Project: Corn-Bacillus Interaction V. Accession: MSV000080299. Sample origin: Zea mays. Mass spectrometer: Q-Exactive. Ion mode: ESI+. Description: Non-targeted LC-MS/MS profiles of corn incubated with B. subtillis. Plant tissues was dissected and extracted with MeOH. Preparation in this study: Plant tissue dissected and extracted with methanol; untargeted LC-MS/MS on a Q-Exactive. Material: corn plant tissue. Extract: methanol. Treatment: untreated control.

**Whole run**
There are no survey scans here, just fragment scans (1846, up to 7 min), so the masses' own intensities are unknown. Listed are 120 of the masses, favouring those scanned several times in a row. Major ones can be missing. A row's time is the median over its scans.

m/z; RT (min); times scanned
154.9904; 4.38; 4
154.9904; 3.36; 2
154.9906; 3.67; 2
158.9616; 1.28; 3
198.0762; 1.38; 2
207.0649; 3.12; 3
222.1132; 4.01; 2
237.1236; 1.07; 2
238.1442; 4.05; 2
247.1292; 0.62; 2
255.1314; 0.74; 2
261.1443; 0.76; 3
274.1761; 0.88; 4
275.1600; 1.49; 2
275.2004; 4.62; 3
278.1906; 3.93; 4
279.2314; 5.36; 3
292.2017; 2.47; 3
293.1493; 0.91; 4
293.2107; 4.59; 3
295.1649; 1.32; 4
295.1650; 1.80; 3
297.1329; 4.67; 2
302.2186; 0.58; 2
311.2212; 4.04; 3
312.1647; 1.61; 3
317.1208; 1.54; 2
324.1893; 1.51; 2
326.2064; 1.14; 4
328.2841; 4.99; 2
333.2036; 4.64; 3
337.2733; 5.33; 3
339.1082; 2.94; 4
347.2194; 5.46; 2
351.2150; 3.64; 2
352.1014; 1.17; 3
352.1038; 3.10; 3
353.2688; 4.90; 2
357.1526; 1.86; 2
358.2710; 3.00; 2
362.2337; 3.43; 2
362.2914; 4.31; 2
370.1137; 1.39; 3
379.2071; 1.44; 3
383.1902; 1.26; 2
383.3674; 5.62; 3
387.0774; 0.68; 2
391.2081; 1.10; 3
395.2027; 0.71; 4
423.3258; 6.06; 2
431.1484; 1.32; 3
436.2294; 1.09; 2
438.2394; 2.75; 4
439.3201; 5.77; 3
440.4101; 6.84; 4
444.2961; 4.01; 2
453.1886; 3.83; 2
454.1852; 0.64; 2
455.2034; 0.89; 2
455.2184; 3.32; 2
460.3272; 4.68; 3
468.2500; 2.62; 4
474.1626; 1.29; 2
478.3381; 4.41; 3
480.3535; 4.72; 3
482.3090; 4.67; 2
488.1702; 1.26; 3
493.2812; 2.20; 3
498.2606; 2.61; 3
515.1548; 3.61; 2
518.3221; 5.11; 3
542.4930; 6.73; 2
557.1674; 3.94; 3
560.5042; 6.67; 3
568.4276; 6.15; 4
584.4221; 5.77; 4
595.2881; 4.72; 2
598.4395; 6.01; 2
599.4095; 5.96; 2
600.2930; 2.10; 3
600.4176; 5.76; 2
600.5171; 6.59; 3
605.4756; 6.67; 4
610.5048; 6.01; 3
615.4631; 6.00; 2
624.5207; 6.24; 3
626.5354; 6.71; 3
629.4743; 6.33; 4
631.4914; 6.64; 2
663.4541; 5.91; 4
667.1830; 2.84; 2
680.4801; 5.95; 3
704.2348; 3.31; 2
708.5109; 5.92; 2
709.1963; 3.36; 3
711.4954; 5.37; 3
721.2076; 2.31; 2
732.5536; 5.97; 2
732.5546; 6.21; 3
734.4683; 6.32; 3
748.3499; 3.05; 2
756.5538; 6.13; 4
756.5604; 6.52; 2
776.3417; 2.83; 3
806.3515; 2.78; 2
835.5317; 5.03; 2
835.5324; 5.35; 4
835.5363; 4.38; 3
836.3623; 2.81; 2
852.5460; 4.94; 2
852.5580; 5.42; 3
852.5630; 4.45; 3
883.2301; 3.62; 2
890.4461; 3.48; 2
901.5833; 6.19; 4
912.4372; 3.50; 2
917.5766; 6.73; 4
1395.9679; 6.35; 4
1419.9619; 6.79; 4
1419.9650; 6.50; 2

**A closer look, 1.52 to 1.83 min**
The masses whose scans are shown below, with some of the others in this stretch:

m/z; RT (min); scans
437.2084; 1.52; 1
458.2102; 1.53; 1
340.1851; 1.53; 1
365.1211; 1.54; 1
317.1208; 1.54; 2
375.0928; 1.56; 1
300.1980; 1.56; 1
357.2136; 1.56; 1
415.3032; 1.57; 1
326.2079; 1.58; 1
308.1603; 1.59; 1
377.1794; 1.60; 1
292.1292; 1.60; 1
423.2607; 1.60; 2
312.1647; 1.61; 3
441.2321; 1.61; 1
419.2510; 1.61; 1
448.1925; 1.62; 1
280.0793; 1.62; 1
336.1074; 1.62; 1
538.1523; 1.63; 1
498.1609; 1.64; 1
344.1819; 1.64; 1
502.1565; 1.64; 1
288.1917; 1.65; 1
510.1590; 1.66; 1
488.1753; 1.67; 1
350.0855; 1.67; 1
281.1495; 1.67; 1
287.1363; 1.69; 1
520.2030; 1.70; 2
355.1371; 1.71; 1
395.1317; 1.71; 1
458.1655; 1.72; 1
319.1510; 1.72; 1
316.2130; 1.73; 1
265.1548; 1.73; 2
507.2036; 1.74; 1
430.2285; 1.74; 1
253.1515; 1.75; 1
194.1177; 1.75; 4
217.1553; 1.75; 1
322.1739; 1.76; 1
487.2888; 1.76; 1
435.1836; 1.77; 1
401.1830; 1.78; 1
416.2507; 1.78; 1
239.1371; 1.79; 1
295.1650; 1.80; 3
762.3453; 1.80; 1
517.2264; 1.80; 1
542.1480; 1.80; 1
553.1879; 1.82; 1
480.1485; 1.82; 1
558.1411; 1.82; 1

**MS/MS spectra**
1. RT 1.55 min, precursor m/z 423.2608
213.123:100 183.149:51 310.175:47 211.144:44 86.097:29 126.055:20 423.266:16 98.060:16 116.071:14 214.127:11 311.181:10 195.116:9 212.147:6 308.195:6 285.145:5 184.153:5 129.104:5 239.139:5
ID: C21H35N4O5+; most likely C21H34N4O5 as [M+H]+. No structure assigned. Likely class: Polypeptides.
Peak assignments:
- 310.175 = C15H24N3O4+
- 308.195 = C16H26N3O3+
- 285.145 = C13H21N2O5+
- 239.139 = C12H19N2O3+
- 213.123 = C10H17N2O3+
- 211.144 = C11H19N2O2+
- 195.116 = C15H15+
- 183.149 = C10H19N2O+
- 126.055 = C6H8NO2+
- 116.071 = C5H10NO2+
- 98.060 = C5H8NO+
- 86.097 = C5H12N+
Chance of each structure for C21H34N4O5 [M+H]+:
- CC(C)CC(N)C(=O)N1CCCC1C(=O)N1CCCC1C(=O)N1CCCC1C(=O)O (in silico), p=12%
- CCC(C)C(N)C(=O)N1CCCC1C(=O)N1CCCC1C(=O)N1CCCC1C(=O)O (in silico), p=9%
- none of these, p=79%

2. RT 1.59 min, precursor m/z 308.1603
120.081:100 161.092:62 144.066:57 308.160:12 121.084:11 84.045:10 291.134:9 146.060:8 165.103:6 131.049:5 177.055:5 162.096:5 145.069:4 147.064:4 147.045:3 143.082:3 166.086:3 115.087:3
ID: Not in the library, but it fragments like Phe-Gln (NC(=O)CCC(NC(=O)C(N)Cc1ccccc1)C(=O)O) offset by +14.0157 = +CH2. Likely C15H21N3O4, observed as [M+H]+. The link is tentative.
Peak assignments:
- 308.160 = C15H22N3O4+ (precursor)
- 291.134 = C15H19N2O4+ loss of NH3
- 165.103 = C9H13N2O+
- 161.092 = C6H13N2O3+
- 144.066 = C6H10NO3+
- 131.049 = C9H7O+
- 120.081 = C8H10N+
- 115.087 = C5H11N2O+
- 84.045 = C4H6NO+

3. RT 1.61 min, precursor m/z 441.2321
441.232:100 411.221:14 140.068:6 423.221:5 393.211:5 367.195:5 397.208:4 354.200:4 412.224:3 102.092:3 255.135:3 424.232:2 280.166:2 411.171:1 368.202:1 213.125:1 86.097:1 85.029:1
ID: Best ion formula, uncertain: C18H34N4NaO7+. This ion alone may not settle the call.
Peak assignments:
- 441.232 = C18H34N4NaO7+ (precursor)
- 424.232 = C18H33N4NaO6+•
- 423.221 = C18H32N4NaO6+ loss of H2O
- 411.221 = C17H32N4NaO6+ loss of CH2O
- 393.211 = C17H30N4NaO5+ loss of CH4O2
- 368.202 = C17H31NNaO6+ loss of CH3N3O
- 367.195 = C15H28N4NaO5+ loss of C3H6O2
- 213.125 = C13H18NaO+
- 140.068 = C5H11NNaO2+
- 102.092 = C5H12NO+
- 86.097 = C5H12N+
- 85.029 = C4H5O2+

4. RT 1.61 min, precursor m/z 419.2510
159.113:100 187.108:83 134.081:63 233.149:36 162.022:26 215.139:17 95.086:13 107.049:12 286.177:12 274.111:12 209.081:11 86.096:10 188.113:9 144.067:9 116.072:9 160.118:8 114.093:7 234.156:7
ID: Best ion formula, uncertain: C18H35N4O7+.
Peak assignments:
- 286.177 = C13H24N3O4+
- 233.149 = C10H21N2O4+
- 215.139 = C10H19N2O3+
- 187.108 = C8H15N2O3+
- 159.113 = C7H15N2O2+
- 134.081 = C5H12NO3+
- 107.049 = C7H7O+
- 95.086 = C7H11+
- 86.096 = C5H12N+

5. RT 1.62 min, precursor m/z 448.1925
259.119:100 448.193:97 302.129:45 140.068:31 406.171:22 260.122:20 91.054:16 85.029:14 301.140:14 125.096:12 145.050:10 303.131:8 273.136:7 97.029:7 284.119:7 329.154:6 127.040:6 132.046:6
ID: [M+H]+ of C19H25N7O6; best candidate, uncertain: NC1=NC2NCC(CNc3ccc(C(=O)NC(CCC(=O)O)C(=O)O)cc3)NC2C(=O)N1. This scan alone may not settle the call.
Peak assignments:
- 448.193 = C19H26N7O6+ (precursor)
- 406.171 = C18H24N5O6+ loss of CH2N2
- 302.129 = C17H14N6+•
- 273.136 = C14H17N4O2+
- 127.040 = C6H7O3+
- 125.096 = C8H13O+
- 97.029 = C5H5O2+
- 91.054 = C7H7+
- 85.029 = C4H5O2+
Chance of each structure for C19H25N7O6 [M+H]+:
- NC1=NC2NCC(CNc3ccc(C(=O)NC(CCC(=O)O)C(=O)O)cc3)NC2C(=O)N1, p=53%
- none of these, p=47%

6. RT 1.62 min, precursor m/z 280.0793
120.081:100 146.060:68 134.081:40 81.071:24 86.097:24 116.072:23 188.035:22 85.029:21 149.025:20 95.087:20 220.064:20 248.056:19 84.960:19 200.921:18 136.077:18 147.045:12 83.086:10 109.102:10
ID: Fragments with one fitting formula: 134.081 C5H12NO3+, 120.081 C8H10N+, 95.087 C7H11+, 86.097 C5H12N+, 85.029 C4H5O2+, 83.086 C6H11+, 81.071 C6H9+. Formula: undetermined. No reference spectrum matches.

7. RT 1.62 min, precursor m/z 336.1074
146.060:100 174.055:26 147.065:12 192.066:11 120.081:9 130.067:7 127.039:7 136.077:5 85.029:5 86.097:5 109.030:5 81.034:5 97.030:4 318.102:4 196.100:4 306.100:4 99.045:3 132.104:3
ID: Composition C16H18NO7+; not identified further.
Peak assignments:
- 192.066 = C10H10NO3+
- 174.055 = C10H8NO2+
- 146.060 = C9H8NO+
- 127.039 = C6H7O3+
- 120.081 = C8H10N+
- 86.097 = C5H12N+
- 85.029 = C4H5O2+
- 81.034 = C5H5O+

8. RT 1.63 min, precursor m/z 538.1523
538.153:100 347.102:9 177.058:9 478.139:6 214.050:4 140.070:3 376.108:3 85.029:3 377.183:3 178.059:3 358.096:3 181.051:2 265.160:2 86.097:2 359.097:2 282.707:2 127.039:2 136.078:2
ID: Best ion formula, uncertain: C22H29NNaO13+. This scan alone may not settle the call.
Peak assignments:
- 538.153 = C22H29NNaO13+ (precursor)
- 376.108 = C11H22NO13+
- 347.102 = C17H17NO7+•
- 265.160 = C19H21O+
- 214.050 = C12H8NO3+
- 181.051 = C9H9O4+
- 177.058 = C13H7N+•
- 140.070 = C7H10NO2+
- 127.039 = C6H7O3+
- 86.097 = C5H12N+
- 85.029 = C4H5O2+

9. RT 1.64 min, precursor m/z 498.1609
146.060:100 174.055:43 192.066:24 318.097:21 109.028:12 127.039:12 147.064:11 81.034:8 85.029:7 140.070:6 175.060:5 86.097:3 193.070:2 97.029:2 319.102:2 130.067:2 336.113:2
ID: Composition C22H28NO12+; not identified further.
Peak assignments:
- 318.097 = C16H16NO6+
- 192.066 = C10H10NO3+
- 174.055 = C10H8NO2+
- 146.060 = C9H8NO+
- 140.070 = C7H10NO2+
- 127.039 = C6H7O3+
- 109.028 = C6H5O2+
- 85.029 = C4H5O2+
- 81.034 = C5H5O+

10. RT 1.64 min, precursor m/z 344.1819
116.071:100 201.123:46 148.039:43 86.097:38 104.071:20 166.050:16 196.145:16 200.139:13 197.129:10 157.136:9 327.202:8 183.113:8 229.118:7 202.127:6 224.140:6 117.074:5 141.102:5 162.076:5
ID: C15H26N3O6+; most likely C15H25N3O6 as [M+H]+. No structure assigned.
Peak assignments:
- 229.118 = C10H17N2O4+
- 224.140 = C11H18N3O2+
- 201.123 = C9H17N2O3+
- 200.139 = C9H18N3O2+
- 197.129 = C10H17N2O2+
- 196.145 = C10H18N3O+
- 183.113 = C9H15N2O2+
- 166.050 = C8H8NO3+
- 162.076 = C6H12NO4+
- 148.039 = C8H6NO2+
- 141.102 = C7H13N2O+
- 116.071 = C5H10NO2+
- 104.071 = C4H10NO2+
- 86.097 = C5H12N+
Chance of each structure for C15H25N3O6 [M+H]+:
- Asp-Ile-Pro, CCC(C)C(NC(=O)C(N)CC(=O)O)C(=O)N1CCCC1C(=O)O, p=7%
- Asp-Leu-Pro, CC(C)CC(NC(=O)C(N)CC(=O)O)C(=O)N1CCCC1C(=O)O, p=5%
- Ile-Asp-Pro, CCC(C)C(N)C(=O)NC(CC(=O)O)C(=O)N1CCCC1C(=O)O, p=3%
- none of these, p=85%

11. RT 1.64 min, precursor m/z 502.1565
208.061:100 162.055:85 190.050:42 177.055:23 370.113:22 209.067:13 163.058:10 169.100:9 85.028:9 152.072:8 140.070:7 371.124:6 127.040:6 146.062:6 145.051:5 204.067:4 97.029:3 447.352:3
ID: C21H28NO13+; most likely C21H27NO13 as [M+H]+. No structure assigned. Likely class: Indoles and derivatives.
Peak assignments:
- 370.113 = C16H20NO9+
- 209.067 = C7H13O7+
- 208.061 = C10H10NO4+
- 190.050 = C10H8NO3+
- 177.055 = C10H9O3+
- 162.055 = C9H8NO2+
- 140.070 = C7H10NO2+
- 85.028 = C4H5O2+

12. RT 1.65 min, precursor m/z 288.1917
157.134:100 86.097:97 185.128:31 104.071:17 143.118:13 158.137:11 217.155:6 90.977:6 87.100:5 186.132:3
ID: C13H26N3O4+; most likely C13H25N3O4 as [M+H]+. No structure assigned. Likely class: Polypeptides.
Peak assignments:
- 217.155 = C10H21N2O3+ loss of C3H5NO
- 185.128 = C9H17N2O2+
- 157.134 = C8H17N2O+
- 143.118 = C7H15N2O+
- 104.071 = C4H10NO2+
- 86.097 = C5H12N+

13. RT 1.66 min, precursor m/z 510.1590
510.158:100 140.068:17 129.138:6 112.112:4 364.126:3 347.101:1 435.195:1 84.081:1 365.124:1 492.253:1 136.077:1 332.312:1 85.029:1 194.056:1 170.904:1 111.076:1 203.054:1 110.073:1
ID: C21H29NNaO12+; most likely C21H29NO12 as [M+Na]+. No structure assigned. This ion alone may not settle the call.
Peak assignments:
- 510.158 = C21H29NNaO12+ (precursor)
- 365.124 = C18H21O8+
- 364.126 = C14H22NO10+
- 140.068 = C5H11NNaO2+
- 136.077 = C8H10NO+
- 112.112 = C7H14N+
- 84.081 = C5H10N+

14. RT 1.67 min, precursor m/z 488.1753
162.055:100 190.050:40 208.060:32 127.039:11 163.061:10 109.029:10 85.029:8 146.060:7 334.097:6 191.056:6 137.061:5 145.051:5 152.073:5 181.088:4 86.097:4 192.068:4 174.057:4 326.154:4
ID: Appears at about the same time as scan 13, and together they fit one molecule, C21H29NO12, as [M+Na]+ there and [M+H]+ here. That would make the ion C21H30NO12+.
Peak assignments:
- 334.097 = C9H20NO12+
- 208.060 = C10H10NO4+
- 190.050 = C10H8NO3+
- 162.055 = C9H8NO2+
- 146.060 = C9H8NO+
- 127.039 = C6H7O3+
- 109.029 = C6H5O2+
- 86.097 = C5H12N+
- 85.029 = C4H5O2+

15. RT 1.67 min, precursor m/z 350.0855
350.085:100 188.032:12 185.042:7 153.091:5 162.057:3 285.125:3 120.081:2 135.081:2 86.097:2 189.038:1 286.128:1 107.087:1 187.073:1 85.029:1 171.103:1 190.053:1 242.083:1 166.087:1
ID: C14H17NNaO8+; most likely C14H17NO8 as [M+Na]+. No structure assigned. This scan alone may not settle the call.
Peak assignments:
- 350.085 = C14H17NNaO8+ (precursor)
- 188.032 = C8H7NNaO3+
- 187.073 = C10H12NaO2+
- 185.042 = C6H10NaO5+
- 171.103 = C9H15O3+
- 166.087 = C9H12NO2+
- 153.091 = C9H13O2+
- 135.081 = C9H11O+
- 120.081 = C8H10N+
- 107.087 = C8H11+
- 86.097 = C5H12N+
- 85.029 = C4H5O2+
Chance of each structure for C14H17NO8 [M+Na]+:
- HBOA + O-Hex, O=C1Nc2ccccc2OC1OC1OC(CO)C(O)C(O)C1O, p=31%
- O=C1Oc2ccccc2NC1OC1OC(CO)C(O)C(O)C1O, p=5%
- none of these, p=64%

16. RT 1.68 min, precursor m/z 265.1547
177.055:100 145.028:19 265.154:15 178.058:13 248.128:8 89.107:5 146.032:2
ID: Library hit: Feruloylputrescine; C14H20N2O3; [M+H]+; COc1cc(C=CC(=O)NCCCCN)ccc1O.
Peak assignments:
- 265.154 = C14H21N2O3+ (precursor)
- 248.128 = C14H18NO3+ loss of NH3
- 177.055 = C10H9O3+ feruloyl acylium
- 145.028 = C9H5O2+
- 89.107 = C4H13N2+ (piece *NCCCCN)

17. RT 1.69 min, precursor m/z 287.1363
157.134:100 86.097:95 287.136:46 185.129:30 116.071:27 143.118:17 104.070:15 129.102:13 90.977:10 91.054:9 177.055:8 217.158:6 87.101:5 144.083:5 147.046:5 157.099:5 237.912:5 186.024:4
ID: Comes out with scan 16, and the two masses fit one molecule, C14H20N2O3, as [M+H]+ there and [M+Na]+ here. Going by this scan only: [M+Na]+ of C14H20N2O3; best candidate, uncertain: Propacetamol, CCN(CC)CC(=O)Oc1ccc(NC(C)=O)cc1. This scan alone may not settle the call.
Peak assignments:
- 287.136 = C14H20N2NaO3+ (precursor)
- 185.129 = C9H17N2O2+
- 177.055 = C10H9O3+
- 157.134 = C8H17N2O+
- 143.118 = C7H15N2O+
- 129.102 = C6H13N2O+
- 116.071 = C5H10NO2+
- 104.070 = C4H10NO2+
- 91.054 = C7H7+
- 86.097 = C5H12N+
Chance of each structure for C14H20N2O3 [M+Na]+:
- Propacetamol, CCN(CC)CC(=O)Oc1ccc(NC(C)=O)cc1, p=50%
- none of these, p=50%

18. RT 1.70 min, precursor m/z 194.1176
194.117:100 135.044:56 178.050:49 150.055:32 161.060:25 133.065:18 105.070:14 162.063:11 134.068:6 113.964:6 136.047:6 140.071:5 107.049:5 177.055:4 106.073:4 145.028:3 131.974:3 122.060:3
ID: Composition C11H16NO2+; not identified further.
Peak assignments:
- 194.117 = C11H16NO2+ (precursor)
- 150.055 = C8H8NO2+ loss of C3H8
- 140.071 = C7H10NO2+ loss of C4H6
- 135.044 = C8H7O2+ loss of C3H9N
- 133.065 = C9H9O+ loss of C2H7NO
- 122.060 = C7H8NO+ loss of C4H8O
- 107.049 = C7H7O+ loss of C4H9NO
- 105.070 = C8H9+ loss of C3H7NO2

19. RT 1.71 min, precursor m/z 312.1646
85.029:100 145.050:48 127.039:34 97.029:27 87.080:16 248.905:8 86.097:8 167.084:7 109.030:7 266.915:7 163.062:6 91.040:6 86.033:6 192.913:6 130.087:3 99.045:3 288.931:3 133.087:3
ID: C12H26NO8+; most likely C12H22O8 as [M+NH4]+. No structure assigned.
Peak assignments:
- 145.050 = C6H9O4+
- 127.039 = C6H7O3+
- 109.030 = C6H5O2+
- 97.029 = C5H5O2+
- 91.040 = C3H7O3+
- 87.080 = C5H11O+
- 85.029 = C4H5O2+

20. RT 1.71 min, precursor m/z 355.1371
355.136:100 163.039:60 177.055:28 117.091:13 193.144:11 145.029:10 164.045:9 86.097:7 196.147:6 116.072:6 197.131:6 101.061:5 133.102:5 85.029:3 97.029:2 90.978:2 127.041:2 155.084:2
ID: Fragments with one fitting formula: 133.102 C10H13+, 116.072 C5H10NO2+, 101.061 C5H9O2+, 86.097 C5H12N+. Formula: undetermined. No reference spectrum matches.

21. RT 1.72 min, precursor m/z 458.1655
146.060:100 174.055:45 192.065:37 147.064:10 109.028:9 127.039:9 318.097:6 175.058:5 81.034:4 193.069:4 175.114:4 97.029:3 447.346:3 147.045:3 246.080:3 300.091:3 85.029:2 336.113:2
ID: Best ion formula, uncertain: C20H28NO11+.
Peak assignments:
- 192.065 = C10H10NO3+
- 174.055 = C10H8NO2+
- 146.060 = C9H8NO+
- 127.039 = C6H7O3+
- 109.028 = C6H5O2+
- 81.034 = C5H5O+

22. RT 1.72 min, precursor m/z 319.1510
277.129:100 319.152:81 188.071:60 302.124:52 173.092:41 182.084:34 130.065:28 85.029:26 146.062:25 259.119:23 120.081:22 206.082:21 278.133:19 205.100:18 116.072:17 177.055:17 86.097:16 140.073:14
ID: Best ion formula, uncertain: C14H19N6O3+. This scan alone may not settle the call.
Peak assignments:
- 319.152 = C14H19N6O3+ (precursor)
- 302.124 = C14H16N5O3+ loss of NH3
- 277.129 = C13H17N4O3+ loss of CH2N2
- 259.119 = C13H15N4O2+ loss of CH4N2O
- 206.082 = C11H12NO3+
- 188.071 = C11H10NO2+
- 182.084 = C12H10N2+•
- 177.055 = C10H9O3+
- 173.092 = C7H13N2O3+
- 130.065 = C9H8N+
- 120.081 = C8H10N+
- 86.097 = C5H12N+
- 85.029 = C4H5O2+

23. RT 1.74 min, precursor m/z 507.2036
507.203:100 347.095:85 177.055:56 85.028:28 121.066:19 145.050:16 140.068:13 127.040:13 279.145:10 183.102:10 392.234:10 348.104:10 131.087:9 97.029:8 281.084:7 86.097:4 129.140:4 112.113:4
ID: Fragments with one fitting formula: 97.029 C5H5O2+, 85.028 C4H5O2+. Formula: undetermined. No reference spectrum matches.

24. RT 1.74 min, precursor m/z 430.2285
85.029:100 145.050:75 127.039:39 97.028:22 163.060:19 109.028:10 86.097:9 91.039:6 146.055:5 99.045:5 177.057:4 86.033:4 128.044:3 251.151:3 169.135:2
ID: C17H36NO11+; most likely C17H32O11 as [M+NH4]+. No structure assigned. Likely class: Fatty Acyls.
Peak assignments:
- 163.060 = C6H11O5+
- 145.050 = C6H9O4+
- 127.039 = C6H7O3+
- 109.028 = C6H5O2+
- 99.045 = C5H7O2+
- 97.028 = C5H5O2+
- 91.039 = C3H7O3+
- 85.029 = C4H5O2+
Chance of each structure for C17H32O11 [M+NH4]+:
- CCCCCOC1OC(CO)C(OC2OC(CO)C(O)C(O)C2O)C(O)C1O, p=7%
- CCCC(C)OC1OC(COC2OC(CO)C(O)C(O)C2O)C(O)C(O)C1O, p=4%
- Isopentyl gentiobioside, CC(C)CCOC1OC(COC2OC(CO)C(O)C(O)C2O)C(O)C(O)C1O, p=3%
- none of these, p=86%

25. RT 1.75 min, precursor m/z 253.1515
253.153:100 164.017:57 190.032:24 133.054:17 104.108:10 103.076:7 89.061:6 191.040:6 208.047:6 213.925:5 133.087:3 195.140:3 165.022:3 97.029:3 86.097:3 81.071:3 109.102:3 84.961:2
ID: Best ion formula, uncertain: C11H22N2NaO3+. This ion alone may not settle the call.

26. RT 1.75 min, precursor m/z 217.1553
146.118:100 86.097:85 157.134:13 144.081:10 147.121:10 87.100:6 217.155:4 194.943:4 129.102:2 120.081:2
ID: C10H21N2O3+; most likely C10H20N2O3 as [M+H]+. No structure assigned. Likely class: Carboxylic acids and derivatives.
Peak assignments:
- 217.155 = C10H21N2O3+ (precursor)
- 157.134 = C8H17N2O+ loss of C2H4O2
- 146.118 = C7H16NO2+ loss of C3H5NO
- 86.097 = C5H12N+

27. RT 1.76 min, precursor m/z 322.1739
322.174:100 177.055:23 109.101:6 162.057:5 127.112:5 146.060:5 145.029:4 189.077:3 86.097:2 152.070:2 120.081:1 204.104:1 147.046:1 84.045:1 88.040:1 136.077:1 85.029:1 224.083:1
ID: C14H25N3NaO4+; most likely C14H25N3O4 as [M+Na]+. No structure assigned. This ion alone may not settle the call.
Peak assignments:
- 322.174 = C14H25N3NaO4+ (precursor)
- 189.077 = C9H12NNaO2+•
- 177.055 = C10H9O3+
- 152.070 = C8H10NO2+
- 146.060 = C9H8NO+
- 145.029 = C9H5O2+
- 127.112 = C8H15O+
- 120.081 = C8H10N+
- 109.101 = C8H13+
- 86.097 = C5H12N+

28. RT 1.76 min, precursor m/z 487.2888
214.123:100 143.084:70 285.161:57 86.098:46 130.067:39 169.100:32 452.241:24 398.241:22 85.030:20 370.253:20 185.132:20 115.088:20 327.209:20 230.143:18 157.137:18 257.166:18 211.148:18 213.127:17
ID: Best ion formula, uncertain: C21H39N6O7+.
Peak assignments:
- 398.241 = C18H32N5O5+ loss of C3H7NO2
- 370.253 = C15H36N3O7+
- 257.166 = C16H21N2O+
- 214.123 = C14H16NO+
- 213.127 = C15H17O+
- 211.148 = C16H19+
- 185.132 = C14H17+
- 169.100 = C13H13+
- 85.030 = C4H5O2+

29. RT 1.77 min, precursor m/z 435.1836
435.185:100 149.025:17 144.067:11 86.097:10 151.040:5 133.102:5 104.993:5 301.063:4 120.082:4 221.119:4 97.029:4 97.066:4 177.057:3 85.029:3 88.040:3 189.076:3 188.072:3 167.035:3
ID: Elutes with scan 24, and together they fit one molecule, C17H32O11, as [M+NH4]+ there and [M+Na]+ here. From this scan alone: Fragments with one fitting formula: 133.102 C10H13+, 120.082 C8H10N+, 97.066 C6H9O+, 97.029 C5H5O2+, 88.040 C3H6NO2+, 86.097 C5H12N+, 85.029 C4H5O2+. Formula: undetermined. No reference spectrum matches.

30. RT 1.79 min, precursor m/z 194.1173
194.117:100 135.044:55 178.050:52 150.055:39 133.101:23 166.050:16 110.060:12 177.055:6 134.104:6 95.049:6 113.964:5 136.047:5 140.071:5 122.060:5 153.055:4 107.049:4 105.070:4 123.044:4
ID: Best ion formula, uncertain: C11H16NO2+.
Peak assignments:
- 194.117 = C11H16NO2+ (precursor)
- 150.055 = C8H8NO2+ loss of C3H8
- 140.071 = C7H10NO2+ loss of C4H6
- 135.044 = C8H7O2+ loss of C3H9N
- 133.101 = C10H13+ loss of CH3NO2
- 123.044 = C7H7O2+ loss of C4H9N
- 122.060 = C7H8NO+ loss of C4H8O
- 110.060 = C6H8NO+ loss of C5H8O
- 107.049 = C7H7O+ loss of C4H9NO
- 105.070 = C8H9+ loss of C3H7NO2
- 95.049 = C6H7O+ loss of C5H9NO

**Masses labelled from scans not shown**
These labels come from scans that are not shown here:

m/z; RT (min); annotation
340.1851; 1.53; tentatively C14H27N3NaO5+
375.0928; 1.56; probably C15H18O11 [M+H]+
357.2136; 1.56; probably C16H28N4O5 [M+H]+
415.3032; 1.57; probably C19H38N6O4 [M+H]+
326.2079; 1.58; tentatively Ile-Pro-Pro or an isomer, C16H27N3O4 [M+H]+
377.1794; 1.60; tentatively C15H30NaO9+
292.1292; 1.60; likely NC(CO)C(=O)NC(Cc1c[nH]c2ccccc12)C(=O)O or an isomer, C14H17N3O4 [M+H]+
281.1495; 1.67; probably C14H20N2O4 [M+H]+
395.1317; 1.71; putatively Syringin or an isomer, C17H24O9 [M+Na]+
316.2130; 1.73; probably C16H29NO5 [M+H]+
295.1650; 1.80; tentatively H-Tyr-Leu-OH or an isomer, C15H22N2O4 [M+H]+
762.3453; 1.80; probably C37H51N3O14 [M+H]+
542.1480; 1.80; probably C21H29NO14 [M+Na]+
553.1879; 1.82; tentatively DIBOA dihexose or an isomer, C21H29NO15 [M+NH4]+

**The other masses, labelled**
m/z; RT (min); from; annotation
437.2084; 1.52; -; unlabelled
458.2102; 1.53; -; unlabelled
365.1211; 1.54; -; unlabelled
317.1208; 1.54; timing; probably [M+Na]+ of the molecule that gives 312.1647 (C12H22O8)
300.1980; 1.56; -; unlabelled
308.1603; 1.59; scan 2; probably C15H21N3O4 [M+H]+
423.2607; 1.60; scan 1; probably C21H34N4O5 [M+H]+
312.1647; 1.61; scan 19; probably C12H22O8 [M+NH4]+
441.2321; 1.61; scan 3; tentatively C18H34N4NaO7+
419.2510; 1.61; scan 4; tentatively C18H35N4O7+
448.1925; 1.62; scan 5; tentatively NC1=NC2NCC(CNc3ccc(C(=O)NC(CCC(=O)O)C(=O)O)cc3)NC2C(=O)N1, C19H25N7O6 [M+H]+
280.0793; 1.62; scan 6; unlabelled
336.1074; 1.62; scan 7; C16H18NO7+
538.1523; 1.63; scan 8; tentatively C22H29NNaO13+
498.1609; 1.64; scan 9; C22H28NO12+
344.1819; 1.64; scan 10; probably C15H25N3O6 [M+H]+
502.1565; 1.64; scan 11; probably C21H27NO13 [M+H]+
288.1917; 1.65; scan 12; probably C13H25N3O4 [M+H]+
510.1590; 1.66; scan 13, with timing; probably [M+Na]+ of the molecule that gives 488.1753 (C21H29NO12)
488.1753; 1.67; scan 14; probably C21H29NO12 [M+H]+
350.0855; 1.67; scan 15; probably C14H17NO8 [M+Na]+
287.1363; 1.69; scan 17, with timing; tentatively Propacetamol, C14H20N2O3 [M+Na]+, though it may just be [M+Na]+ of the molecule that gives 265.1548 (putatively Feruloylputrescine)
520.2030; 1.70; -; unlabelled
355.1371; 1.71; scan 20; unlabelled
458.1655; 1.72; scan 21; tentatively C20H28NO11+
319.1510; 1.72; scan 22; tentatively C14H19N6O3+
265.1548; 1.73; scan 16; putatively Feruloylputrescine, C14H20N2O3 [M+H]+
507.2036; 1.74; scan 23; unlabelled
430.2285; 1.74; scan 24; probably C17H32O11 [M+NH4]+
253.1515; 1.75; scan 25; tentatively C11H22N2NaO3+
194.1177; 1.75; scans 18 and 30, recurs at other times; C11H16NO2+ (perhaps background, or a peak's tail)
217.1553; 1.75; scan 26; probably C10H20N2O3 [M+H]+
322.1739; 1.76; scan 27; probably C14H25N3O4 [M+Na]+
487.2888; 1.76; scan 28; tentatively C21H39N6O7+
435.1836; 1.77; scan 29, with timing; probably [M+Na]+ of the molecule that gives 430.2285 (C17H32O11)
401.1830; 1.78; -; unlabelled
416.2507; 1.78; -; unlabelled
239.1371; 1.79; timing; probably [M+Na]+ of the molecule that gives 217.1553 (C10H20N2O3)
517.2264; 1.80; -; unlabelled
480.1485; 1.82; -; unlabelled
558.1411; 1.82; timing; probably [M+Na]+ of the molecule that gives 553.1879 (tentatively DIBOA dihexose or an isomer)

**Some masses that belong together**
- At 1.61 min, 2 masses probably come from one molecule, C12H22O8: 312.1647 [M+NH4]+ and 317.1208 [M+Na]+.
- At 1.67 min, 2 masses probably come from one molecule, C21H29NO12: 488.1753 [M+H]+ and 510.1590 [M+Na]+.
- At 1.74 min, 2 masses probably come from one molecule, C17H32O11: 430.2285 [M+NH4]+ and 435.1836 [M+Na]+.
- At 1.75 min, 2 masses probably come from one molecule, C10H20N2O3: 217.1553 [M+H]+ and 239.1371 [M+Na]+.
- At 1.82 min, 2 masses probably come from one molecule, tentatively DIBOA dihexose or an isomer (C21H29NO15): 553.1879 [M+NH4]+ and 558.1411 [M+Na]+.